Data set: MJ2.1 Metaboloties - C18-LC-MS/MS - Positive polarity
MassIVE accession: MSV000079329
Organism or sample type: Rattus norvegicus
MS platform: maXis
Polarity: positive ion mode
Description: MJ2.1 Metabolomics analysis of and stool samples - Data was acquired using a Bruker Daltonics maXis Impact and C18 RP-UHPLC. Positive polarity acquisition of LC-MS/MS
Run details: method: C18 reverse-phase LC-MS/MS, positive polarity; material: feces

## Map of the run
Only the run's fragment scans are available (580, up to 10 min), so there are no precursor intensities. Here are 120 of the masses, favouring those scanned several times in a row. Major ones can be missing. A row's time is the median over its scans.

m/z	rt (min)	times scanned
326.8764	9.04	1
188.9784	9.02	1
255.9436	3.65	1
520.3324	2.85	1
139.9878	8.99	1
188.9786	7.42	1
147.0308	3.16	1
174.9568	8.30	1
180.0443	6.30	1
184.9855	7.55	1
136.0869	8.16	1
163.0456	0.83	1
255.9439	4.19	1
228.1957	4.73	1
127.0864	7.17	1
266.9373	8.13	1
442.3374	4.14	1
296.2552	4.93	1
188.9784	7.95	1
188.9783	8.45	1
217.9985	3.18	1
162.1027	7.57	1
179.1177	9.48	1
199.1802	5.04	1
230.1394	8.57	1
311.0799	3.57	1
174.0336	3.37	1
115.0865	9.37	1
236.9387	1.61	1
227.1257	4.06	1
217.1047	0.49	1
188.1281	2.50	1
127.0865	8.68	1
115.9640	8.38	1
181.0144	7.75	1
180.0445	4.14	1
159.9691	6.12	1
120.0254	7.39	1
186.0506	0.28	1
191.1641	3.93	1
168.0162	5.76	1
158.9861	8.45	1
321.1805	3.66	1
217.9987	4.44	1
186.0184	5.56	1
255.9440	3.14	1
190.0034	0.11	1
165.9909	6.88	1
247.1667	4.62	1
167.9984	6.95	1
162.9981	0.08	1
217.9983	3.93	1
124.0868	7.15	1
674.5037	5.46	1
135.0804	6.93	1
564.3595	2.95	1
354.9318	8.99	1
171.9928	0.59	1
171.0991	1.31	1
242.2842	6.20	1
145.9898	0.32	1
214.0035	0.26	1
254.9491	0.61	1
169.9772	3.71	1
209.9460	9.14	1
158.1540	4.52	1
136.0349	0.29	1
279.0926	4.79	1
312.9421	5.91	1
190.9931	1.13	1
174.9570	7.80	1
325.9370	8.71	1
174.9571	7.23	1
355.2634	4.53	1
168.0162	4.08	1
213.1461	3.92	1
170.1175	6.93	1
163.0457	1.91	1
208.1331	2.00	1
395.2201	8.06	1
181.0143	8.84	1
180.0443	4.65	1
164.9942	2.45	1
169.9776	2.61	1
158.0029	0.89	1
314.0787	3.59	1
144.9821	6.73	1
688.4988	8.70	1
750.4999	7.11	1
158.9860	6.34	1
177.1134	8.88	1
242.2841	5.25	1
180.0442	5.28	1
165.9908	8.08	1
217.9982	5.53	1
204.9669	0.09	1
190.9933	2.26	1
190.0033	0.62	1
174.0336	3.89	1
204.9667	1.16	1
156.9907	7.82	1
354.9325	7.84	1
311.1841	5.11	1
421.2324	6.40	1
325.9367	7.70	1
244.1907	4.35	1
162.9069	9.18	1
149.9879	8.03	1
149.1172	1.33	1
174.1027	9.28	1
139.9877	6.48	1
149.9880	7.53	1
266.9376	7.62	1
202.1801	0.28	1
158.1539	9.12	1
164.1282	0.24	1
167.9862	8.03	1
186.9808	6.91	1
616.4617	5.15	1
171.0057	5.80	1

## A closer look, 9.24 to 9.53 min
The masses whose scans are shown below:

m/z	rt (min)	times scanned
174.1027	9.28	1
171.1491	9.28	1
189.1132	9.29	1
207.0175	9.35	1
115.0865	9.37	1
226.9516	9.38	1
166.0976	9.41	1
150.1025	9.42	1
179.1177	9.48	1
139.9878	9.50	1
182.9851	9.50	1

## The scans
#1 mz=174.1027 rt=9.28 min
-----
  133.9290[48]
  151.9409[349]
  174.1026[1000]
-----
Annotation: Best ion formula, uncertain: C10H12N3+. A better scan would help confirm this.

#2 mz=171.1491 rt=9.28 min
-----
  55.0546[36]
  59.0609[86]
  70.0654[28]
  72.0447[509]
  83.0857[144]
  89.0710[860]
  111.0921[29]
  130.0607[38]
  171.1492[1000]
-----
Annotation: Ion C9H19N2O+, likely [M+H]+ of C9H18N2O; structure open.
Possible structures for C9H18N2O [M+H]+ (probability): 0.28 3-Cyclohexyl-1,1-dimethylurea, CN(C)C(=O)NC1CCCCC1; 0.72 something else
Peak assignments: m/z 55.0546 C4H7+; m/z 59.0609 C2H7N2+; m/z 72.0447 C3H6NO+ (C6H13N lost); m/z 83.0857 C6H11+ (C3H8N2O lost); m/z 89.0710 C3H9N2O+ (C6H10 lost); m/z 171.1492 precursor

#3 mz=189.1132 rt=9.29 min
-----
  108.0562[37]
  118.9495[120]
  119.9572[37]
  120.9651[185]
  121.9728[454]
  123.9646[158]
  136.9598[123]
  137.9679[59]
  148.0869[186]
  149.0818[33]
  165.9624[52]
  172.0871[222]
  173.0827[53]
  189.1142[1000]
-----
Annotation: Reads as inorganic or metal-containing ion.

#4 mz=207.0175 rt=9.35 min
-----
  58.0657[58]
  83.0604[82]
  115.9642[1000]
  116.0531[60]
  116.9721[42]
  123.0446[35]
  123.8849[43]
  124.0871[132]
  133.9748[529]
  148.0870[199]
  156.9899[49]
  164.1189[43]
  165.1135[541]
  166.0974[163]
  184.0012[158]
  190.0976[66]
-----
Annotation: Unassigned.

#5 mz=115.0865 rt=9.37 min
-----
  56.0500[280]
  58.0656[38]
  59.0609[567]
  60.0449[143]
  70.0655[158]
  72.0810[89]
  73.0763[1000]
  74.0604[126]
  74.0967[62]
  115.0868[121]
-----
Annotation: Ion C5H11N2O+, likely [M+H]+ of C5H10N2O; structure open.
Possible structures for C5H10N2O [M+H]+ (probability): 0.08 N-(1-aminopropylidene)acetamide, CCC(N)=NC(C)=O; 0.05 N-ethanimidoyl-N-methylacetamide, CC(=N)N(C)C(C)=O; 0.87 something else
Peak assignments: m/z 56.0500 C3H6N+ (C2H5NO lost); m/z 59.0609 C2H7N2+ (C3H4O lost); m/z 60.0449 C2H6NO+ (C3H5N lost); m/z 70.0655 C4H8N+ (CH3NO lost); m/z 72.0810 C4H10N+ (HNCO lost); m/z 73.0763 C3H9N2+ (C2H2O lost); m/z 74.0604 C3H8NO+ (C2H3N lost); m/z 115.0868 precursor

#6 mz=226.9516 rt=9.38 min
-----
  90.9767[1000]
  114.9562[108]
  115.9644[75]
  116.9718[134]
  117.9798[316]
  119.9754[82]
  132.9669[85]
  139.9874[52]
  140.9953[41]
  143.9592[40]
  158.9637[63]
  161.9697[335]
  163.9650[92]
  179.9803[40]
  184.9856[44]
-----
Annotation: Reads as salt cluster ion.

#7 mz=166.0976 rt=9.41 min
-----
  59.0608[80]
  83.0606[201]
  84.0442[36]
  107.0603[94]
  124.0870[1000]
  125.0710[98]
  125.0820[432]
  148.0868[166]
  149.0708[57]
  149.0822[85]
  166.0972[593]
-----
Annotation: Ion C8H12N3O+, likely [M+H]+ of C8H11N3O; structure open.
Possible structures for C8H11N3O [M+H]+ (probability): 0.09 N-(2,5-dimethylpyrimidin-4-yl)acetamide, CC(=O)Nc1nc(C)ncc1C (in silico); 0.04 CC(=O)Nc1cnc(C)nc1C (in silico); 0.04 CC(=O)Nc1nc(C)cnc1C (in silico); 0.83 something else
Peak assignments: m/z 59.0608 C2H7N2+; m/z 83.0606 C4H7N2+ (C4H5NO lost); m/z 107.0603 C6H7N2+ (C2H5NO lost); m/z 124.0870 C6H10N3+ (C2H2O lost); m/z 125.0710 C6H9N2O+ (C2H3N lost); m/z 148.0868 C8H10N3+ (H2O lost); m/z 149.0708 C8H9N2O+ (NH3 lost); m/z 166.0972 precursor

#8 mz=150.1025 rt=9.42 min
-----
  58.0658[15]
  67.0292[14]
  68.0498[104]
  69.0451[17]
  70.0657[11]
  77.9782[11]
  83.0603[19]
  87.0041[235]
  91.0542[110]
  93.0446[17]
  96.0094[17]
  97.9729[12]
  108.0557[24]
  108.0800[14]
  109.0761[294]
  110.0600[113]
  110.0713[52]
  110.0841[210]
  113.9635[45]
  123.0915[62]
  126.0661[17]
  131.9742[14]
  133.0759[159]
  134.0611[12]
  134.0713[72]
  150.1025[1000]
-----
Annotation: Best ion formula, uncertain: C8H12N3+.
Peak assignments: m/z 58.0658 C3H8N+ (C5H4N2 lost); m/z 67.0292 C3H3N2+ (C5H9N lost); m/z 68.0498 C4H6N+ (C4H6N2 lost); m/z 69.0451 C3H5N2+ (C5H7N lost); m/z 83.0603 C4H7N2+ (C4H5N lost); m/z 91.0542 C7H7+ (CH5N3 lost); m/z 93.0446 C5H5N2+ (C3H7N lost); m/z 108.0557 C5H6N3+ (C3H6 lost); m/z 108.0800 C7H10N+ (CH2N2 lost); m/z 109.0761 C6H9N2+ (C2H3N lost); m/z 110.0713 C5H8N3+ (C3H4 lost); m/z 123.0915 C7H11N2+ (HCN lost); m/z 133.0759 C8H9N2+ (NH3 lost); m/z 134.0713 C7H8N3+ (CH4 lost); m/z 150.1025 precursor

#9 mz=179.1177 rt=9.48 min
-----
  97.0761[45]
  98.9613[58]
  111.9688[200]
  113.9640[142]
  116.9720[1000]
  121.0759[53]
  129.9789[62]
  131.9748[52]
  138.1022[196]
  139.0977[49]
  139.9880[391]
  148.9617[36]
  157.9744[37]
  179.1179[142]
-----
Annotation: Not annotated.

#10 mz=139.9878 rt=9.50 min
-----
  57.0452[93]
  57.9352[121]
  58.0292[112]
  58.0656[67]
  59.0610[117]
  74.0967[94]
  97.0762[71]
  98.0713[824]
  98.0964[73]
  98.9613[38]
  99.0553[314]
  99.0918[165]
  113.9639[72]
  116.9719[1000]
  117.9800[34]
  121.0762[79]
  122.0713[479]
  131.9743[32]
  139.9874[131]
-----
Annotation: Likely nickel adduct ion: NiC4H6N2+.

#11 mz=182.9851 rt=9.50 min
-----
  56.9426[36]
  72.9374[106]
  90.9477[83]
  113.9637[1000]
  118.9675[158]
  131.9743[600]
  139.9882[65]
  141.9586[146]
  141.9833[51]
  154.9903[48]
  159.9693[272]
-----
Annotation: Reads as inorganic or metal-containing ion.

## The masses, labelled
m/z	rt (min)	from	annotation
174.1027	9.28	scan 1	tentatively C10H12N3+
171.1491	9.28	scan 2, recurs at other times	probably C9H18N2O [M+H]+ (perhaps background, or a peak's tail)
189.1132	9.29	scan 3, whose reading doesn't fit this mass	not assigned
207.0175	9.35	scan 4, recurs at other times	not assigned (perhaps background, or a peak's tail)
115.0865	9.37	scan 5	probably C5H10N2O [M+H]+
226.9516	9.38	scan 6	probably a salt cluster ion
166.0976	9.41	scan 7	probably C8H11N3O [M+H]+
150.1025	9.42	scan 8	tentatively C8H12N3+
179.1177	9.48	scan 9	not assigned
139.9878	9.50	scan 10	probably a nickel adduct ion
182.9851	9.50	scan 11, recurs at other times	probably an inorganic or metal-containing ion (perhaps background, or a peak's tail)